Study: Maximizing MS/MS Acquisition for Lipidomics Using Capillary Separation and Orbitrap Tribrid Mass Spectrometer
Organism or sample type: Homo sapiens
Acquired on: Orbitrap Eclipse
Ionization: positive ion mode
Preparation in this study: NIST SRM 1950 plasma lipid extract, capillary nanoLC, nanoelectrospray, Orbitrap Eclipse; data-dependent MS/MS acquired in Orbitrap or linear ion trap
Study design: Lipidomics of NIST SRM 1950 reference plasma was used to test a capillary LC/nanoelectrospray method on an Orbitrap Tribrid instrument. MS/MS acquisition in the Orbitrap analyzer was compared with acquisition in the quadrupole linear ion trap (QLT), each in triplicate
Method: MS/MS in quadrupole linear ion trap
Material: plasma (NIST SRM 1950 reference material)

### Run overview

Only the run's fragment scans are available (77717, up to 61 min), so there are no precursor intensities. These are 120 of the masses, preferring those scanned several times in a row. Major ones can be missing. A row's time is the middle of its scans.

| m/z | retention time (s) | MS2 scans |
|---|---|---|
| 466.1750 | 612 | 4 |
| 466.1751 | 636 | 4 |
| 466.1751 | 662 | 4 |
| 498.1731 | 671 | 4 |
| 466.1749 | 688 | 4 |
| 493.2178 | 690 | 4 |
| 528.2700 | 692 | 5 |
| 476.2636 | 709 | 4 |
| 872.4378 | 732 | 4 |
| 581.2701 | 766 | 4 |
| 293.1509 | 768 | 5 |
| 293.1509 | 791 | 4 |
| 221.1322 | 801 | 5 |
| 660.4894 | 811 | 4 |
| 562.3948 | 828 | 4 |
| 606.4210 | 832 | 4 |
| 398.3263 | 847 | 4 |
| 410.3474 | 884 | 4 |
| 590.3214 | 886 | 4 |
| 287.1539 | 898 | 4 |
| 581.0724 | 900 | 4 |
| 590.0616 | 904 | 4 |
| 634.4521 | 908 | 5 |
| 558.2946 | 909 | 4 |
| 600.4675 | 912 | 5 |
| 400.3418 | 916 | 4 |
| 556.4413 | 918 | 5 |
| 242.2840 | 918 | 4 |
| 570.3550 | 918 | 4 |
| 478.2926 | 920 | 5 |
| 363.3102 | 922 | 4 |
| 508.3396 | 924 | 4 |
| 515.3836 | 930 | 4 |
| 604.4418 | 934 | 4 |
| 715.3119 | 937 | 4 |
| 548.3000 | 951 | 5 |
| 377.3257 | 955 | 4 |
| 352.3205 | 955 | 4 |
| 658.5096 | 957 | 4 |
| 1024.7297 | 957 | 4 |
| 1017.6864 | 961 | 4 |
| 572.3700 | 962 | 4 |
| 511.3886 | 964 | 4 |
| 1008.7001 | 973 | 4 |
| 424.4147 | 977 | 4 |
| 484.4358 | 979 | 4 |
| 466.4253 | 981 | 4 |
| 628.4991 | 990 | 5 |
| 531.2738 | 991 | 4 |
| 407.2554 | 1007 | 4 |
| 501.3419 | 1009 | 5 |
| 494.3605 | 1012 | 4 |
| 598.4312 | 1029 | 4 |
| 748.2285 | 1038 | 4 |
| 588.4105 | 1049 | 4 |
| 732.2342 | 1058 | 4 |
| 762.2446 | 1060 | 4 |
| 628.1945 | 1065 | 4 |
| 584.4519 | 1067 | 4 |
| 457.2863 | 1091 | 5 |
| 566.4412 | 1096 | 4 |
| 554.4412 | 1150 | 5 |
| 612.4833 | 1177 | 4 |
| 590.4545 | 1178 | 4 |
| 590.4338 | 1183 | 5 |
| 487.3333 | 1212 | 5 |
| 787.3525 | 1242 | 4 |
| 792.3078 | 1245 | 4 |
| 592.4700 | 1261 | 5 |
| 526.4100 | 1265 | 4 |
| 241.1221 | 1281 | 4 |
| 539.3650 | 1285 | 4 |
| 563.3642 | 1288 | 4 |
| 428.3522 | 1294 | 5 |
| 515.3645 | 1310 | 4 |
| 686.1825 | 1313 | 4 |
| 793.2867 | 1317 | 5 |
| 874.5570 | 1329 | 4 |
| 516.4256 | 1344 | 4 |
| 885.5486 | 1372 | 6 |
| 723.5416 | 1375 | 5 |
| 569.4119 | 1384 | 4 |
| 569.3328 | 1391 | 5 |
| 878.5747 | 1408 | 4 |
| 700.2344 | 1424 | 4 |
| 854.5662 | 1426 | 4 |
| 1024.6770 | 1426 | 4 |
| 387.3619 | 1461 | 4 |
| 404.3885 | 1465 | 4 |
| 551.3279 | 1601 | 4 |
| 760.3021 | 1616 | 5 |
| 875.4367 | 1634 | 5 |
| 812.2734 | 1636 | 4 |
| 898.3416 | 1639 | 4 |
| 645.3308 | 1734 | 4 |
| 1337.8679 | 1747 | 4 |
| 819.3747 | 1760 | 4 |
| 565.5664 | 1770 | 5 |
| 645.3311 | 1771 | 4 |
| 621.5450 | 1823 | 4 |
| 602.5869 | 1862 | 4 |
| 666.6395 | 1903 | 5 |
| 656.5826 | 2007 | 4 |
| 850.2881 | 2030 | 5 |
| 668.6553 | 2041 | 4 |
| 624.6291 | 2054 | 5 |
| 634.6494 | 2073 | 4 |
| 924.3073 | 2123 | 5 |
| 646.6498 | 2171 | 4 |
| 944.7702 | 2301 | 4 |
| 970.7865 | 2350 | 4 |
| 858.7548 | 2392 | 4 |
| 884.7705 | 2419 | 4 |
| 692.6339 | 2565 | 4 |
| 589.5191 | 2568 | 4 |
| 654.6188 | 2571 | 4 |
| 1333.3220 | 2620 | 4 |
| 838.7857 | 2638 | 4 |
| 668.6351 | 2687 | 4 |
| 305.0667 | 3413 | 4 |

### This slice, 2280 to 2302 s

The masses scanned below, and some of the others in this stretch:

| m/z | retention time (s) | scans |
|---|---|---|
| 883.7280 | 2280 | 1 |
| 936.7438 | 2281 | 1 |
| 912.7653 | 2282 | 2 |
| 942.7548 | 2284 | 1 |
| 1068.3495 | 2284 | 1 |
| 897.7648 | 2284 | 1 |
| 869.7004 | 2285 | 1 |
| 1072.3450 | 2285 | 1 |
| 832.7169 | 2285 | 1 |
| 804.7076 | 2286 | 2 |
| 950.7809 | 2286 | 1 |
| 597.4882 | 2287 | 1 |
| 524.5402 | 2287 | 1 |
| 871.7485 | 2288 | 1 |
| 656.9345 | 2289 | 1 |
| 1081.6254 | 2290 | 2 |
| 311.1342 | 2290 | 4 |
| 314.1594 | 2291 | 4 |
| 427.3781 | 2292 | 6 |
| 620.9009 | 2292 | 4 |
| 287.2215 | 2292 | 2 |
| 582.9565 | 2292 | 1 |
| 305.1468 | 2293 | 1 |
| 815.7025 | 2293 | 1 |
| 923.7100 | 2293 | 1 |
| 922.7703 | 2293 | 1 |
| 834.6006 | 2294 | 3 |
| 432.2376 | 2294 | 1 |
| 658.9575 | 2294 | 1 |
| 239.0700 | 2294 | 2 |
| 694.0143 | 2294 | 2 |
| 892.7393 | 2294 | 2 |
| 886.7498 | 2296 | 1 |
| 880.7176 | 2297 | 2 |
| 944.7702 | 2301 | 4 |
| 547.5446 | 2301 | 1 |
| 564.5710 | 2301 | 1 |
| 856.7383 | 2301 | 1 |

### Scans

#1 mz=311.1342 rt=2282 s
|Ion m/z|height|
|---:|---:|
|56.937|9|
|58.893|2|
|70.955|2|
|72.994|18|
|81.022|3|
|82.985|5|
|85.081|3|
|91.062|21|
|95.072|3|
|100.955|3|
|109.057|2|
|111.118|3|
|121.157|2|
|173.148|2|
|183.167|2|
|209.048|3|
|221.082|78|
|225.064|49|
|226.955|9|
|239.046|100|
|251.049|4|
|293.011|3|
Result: Likely siloxane background ion. A better scan would help confirm this. (p = 0.93)

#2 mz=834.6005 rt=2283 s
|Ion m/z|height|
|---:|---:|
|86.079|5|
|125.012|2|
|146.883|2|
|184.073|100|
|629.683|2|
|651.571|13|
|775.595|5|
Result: Level 3: PC 40:6 | C48H84NO8P | [M+H]+.
Assigned peaks: 184.073 = C5H15NO4P+ | 651.571 = C44H75O3+ | 775.595 = C47H84O6P+ loss of CHNO2

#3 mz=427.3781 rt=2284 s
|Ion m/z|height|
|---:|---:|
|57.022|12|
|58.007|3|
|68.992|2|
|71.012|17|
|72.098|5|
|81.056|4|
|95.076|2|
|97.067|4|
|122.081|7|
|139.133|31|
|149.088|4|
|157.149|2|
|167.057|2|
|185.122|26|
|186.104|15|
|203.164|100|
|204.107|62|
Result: C26H51O4+; most likely C26H50O4 as [M+H]+. No structure assigned.

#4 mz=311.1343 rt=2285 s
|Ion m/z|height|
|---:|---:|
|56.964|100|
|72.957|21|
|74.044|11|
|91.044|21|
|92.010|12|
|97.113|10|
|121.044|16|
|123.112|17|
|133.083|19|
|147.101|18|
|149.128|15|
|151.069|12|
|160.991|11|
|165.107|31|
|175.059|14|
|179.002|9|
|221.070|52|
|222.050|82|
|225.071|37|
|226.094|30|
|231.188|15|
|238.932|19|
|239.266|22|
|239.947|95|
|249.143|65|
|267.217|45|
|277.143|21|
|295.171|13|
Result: Likely siloxane background ion. A better scan would help confirm this. (p = 0.93)

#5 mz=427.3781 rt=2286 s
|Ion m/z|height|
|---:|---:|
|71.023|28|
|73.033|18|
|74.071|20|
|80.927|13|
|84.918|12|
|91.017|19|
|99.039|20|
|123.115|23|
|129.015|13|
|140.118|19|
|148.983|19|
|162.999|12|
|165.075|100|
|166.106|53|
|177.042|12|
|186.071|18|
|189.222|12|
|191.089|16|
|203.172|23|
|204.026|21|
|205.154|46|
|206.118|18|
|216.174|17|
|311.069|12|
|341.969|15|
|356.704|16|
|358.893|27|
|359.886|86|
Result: Best ion formula, uncertain: C26H51O4+. A better scan would help confirm this. Some main peaks are unassigned, so the spectrum may be mixed.

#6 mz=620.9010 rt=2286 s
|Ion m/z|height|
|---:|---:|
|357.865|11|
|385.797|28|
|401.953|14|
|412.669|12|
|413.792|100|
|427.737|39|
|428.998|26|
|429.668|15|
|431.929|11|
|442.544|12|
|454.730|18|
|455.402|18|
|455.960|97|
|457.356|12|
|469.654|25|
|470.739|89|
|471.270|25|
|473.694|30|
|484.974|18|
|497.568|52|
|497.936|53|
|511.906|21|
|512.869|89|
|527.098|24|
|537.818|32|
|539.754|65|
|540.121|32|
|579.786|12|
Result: Likely inorganic or metal-containing ion. (p = 0.65)

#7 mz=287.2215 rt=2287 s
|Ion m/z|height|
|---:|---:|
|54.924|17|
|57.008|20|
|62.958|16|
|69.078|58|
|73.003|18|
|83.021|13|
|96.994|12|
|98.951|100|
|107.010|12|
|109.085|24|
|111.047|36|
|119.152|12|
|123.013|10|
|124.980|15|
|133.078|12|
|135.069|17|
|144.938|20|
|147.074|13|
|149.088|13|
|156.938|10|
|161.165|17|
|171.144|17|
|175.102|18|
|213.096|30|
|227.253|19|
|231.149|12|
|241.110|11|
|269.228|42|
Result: No annotation.

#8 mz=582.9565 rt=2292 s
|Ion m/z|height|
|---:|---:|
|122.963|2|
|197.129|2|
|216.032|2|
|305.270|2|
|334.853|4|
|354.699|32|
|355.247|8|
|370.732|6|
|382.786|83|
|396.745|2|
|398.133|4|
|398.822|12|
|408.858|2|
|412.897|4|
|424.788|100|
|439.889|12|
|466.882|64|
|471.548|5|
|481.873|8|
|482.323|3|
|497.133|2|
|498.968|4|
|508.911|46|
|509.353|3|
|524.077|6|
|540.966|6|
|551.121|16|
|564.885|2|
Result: Likely inorganic or metal-containing ion. (p = 0.65)

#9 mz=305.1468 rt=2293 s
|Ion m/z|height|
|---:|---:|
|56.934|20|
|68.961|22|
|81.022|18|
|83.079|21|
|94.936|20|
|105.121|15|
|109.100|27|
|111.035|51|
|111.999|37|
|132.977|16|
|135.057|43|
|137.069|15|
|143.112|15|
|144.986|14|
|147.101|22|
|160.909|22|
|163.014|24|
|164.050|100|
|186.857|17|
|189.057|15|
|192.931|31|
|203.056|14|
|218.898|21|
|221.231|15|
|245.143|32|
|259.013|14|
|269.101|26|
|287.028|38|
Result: Best ion formula, uncertain: C14H22N2NaO4+. Another ion of the same compound would help confirm this. Some main peaks are unassigned, so the spectrum may be mixed.

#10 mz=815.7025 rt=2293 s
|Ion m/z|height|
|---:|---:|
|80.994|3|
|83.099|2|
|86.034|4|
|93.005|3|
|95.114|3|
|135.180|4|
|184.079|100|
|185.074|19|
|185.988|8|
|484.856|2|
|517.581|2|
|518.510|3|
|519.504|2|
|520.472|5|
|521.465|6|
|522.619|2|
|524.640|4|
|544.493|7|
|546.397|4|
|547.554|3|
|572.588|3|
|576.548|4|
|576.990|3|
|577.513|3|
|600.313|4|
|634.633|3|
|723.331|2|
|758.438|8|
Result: Best ion formula, uncertain: C47H96N2O6P+. A better scan would help confirm this. Some main peaks are unassigned, so the spectrum may be mixed.

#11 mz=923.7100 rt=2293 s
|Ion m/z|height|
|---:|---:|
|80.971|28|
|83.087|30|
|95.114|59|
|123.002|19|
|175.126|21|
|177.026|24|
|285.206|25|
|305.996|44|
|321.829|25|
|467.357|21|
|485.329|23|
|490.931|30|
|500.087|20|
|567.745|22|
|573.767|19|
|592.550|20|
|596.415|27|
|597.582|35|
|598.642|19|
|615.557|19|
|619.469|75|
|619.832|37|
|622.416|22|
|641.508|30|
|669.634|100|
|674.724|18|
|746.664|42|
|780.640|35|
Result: Best ion formula, uncertain: C59H96NaO6+. Another ion of the same compound would help confirm this.

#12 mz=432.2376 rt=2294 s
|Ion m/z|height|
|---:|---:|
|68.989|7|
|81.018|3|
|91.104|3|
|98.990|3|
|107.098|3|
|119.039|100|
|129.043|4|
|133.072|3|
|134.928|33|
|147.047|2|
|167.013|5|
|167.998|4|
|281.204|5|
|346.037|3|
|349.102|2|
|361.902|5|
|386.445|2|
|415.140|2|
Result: Best ion formula, uncertain: C24H34NO6+. A better scan would help confirm this. Some main peaks are unassigned, so the spectrum may be mixed.

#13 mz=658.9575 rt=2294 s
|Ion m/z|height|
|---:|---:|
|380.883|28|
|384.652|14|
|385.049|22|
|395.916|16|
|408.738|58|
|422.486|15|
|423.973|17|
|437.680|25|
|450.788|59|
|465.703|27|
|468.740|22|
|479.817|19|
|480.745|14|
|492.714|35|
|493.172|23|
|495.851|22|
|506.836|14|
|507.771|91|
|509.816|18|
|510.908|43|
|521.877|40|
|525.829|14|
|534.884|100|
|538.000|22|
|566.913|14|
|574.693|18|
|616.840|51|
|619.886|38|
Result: Likely inorganic or metal-containing ion. (p = 0.65)

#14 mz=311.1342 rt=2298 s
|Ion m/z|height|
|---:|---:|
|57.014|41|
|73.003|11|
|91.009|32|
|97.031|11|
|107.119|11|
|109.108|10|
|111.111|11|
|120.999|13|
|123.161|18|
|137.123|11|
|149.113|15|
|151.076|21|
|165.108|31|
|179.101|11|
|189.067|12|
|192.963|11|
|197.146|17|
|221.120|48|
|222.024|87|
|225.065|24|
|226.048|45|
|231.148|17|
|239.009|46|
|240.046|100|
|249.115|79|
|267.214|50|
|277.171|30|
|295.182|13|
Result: Likely siloxane background ion. A better scan would help confirm this. (p = 0.93)

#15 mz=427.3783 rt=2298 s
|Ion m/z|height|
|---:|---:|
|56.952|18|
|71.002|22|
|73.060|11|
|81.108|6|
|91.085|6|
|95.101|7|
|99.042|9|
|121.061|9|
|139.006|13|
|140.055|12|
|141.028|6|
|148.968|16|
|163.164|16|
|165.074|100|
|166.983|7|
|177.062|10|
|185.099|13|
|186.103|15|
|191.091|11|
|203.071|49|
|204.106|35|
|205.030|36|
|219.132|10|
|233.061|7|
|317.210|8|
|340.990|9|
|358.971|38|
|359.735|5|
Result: Best ion formula, uncertain: C26H51O4+. A better scan would help confirm this. Some main peaks are unassigned, so the spectrum may be mixed.

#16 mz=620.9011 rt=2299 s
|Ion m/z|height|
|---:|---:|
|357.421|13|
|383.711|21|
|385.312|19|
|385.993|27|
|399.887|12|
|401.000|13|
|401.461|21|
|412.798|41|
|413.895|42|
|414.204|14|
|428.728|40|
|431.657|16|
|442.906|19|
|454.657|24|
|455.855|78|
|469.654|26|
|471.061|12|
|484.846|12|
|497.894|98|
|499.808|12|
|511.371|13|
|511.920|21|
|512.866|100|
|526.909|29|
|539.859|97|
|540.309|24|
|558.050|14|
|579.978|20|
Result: Likely inorganic or metal-containing ion. (p = 0.65)

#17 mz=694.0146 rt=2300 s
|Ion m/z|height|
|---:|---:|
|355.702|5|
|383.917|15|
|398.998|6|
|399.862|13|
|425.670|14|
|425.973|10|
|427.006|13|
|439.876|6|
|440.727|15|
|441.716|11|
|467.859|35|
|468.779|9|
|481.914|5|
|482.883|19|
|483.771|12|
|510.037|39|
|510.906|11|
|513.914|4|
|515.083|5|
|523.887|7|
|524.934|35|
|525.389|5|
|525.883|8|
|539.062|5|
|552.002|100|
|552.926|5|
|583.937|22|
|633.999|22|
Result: Likely inorganic or metal-containing ion. (p = 0.65)

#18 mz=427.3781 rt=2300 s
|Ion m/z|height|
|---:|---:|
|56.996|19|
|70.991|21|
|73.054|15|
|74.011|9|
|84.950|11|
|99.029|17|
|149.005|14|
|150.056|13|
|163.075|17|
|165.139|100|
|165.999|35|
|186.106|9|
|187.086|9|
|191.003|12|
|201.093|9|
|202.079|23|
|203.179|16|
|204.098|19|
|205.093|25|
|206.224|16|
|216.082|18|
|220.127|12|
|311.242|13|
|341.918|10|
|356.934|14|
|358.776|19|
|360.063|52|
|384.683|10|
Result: Best ion formula, uncertain: C26H51O4+. A better scan would help confirm this. Some main peaks are unassigned, so the spectrum may be mixed.

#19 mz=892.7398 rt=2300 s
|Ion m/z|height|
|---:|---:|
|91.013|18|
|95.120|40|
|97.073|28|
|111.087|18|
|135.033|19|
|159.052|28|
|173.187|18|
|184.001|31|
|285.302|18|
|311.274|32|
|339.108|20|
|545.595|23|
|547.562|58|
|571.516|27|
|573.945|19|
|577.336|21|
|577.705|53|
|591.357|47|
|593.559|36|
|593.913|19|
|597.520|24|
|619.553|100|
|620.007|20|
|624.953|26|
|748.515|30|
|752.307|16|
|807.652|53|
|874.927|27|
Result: Best ion formula, uncertain: C57H98NO6+.

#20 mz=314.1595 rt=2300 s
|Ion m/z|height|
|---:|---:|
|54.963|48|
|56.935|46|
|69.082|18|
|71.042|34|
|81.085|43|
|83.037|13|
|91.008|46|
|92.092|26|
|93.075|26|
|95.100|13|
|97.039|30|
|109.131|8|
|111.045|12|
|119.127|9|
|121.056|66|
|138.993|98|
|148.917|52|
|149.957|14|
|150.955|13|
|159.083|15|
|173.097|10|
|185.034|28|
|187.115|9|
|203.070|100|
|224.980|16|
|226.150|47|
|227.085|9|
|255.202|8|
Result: Best ion formula, uncertain: C15H24NO6+. Some main peaks are unassigned, so the spectrum may be mixed.

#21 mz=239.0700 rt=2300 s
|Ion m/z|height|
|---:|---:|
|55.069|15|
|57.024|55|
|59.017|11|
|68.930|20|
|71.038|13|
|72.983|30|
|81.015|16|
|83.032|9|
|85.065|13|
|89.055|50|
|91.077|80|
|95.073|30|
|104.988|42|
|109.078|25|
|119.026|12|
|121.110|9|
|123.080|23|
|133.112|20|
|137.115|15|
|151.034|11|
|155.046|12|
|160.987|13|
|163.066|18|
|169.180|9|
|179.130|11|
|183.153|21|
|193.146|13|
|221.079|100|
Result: Not annotated.

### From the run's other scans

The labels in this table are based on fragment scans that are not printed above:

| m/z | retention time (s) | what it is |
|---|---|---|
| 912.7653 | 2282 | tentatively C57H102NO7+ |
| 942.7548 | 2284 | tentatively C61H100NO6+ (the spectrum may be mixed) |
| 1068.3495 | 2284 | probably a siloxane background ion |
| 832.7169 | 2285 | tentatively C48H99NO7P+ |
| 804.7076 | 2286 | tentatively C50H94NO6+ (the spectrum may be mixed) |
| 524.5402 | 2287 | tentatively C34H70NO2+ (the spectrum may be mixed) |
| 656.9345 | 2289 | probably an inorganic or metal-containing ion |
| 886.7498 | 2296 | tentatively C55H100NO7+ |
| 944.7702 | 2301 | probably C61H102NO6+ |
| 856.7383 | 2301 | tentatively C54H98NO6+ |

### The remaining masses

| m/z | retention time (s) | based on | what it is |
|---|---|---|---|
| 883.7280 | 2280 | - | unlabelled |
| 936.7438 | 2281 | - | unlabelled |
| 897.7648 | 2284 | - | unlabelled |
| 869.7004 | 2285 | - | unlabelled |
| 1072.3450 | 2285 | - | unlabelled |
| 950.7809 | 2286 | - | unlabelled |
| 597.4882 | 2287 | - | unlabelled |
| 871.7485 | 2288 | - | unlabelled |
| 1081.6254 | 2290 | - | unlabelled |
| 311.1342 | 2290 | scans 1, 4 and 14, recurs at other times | probably a siloxane background ion (perhaps background, or a peak's tail) |
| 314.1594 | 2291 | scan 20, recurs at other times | tentatively C15H24NO6+ (the spectrum may be mixed) (perhaps background, or a peak's tail) |
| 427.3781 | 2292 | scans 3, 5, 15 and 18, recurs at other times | probably C26H50O4 [M+H]+ (perhaps background, or a peak's tail) |
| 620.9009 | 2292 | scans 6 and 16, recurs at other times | probably an inorganic or metal-containing ion (perhaps background, or a peak's tail) |
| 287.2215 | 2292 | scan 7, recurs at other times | unlabelled (perhaps background, or a peak's tail) |
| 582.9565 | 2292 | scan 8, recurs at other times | probably an inorganic or metal-containing ion (perhaps background, or a peak's tail) |
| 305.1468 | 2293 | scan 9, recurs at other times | tentatively C14H22N2NaO4+ (the spectrum may be mixed) (perhaps background, or a peak's tail) |
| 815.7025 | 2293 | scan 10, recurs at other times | tentatively C47H96N2O6P+ (the spectrum may be mixed) (perhaps background, or a peak's tail) |
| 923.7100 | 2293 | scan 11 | tentatively C59H96NaO6+ |
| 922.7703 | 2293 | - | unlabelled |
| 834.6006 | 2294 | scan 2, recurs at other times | PC 40:6, C48H84NO8P [M+H]+ (perhaps background, or a peak's tail) |
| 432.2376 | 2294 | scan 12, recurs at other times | tentatively C24H34NO6+ (the spectrum may be mixed) (perhaps background, or a peak's tail) |
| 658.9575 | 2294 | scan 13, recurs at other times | probably an inorganic or metal-containing ion (perhaps background, or a peak's tail) |
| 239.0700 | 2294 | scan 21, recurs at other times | unlabelled (perhaps background, or a peak's tail) |
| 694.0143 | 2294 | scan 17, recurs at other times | probably an inorganic or metal-containing ion (perhaps background, or a peak's tail) |
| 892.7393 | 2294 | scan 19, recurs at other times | tentatively C57H98NO6+ (perhaps background, or a peak's tail) |
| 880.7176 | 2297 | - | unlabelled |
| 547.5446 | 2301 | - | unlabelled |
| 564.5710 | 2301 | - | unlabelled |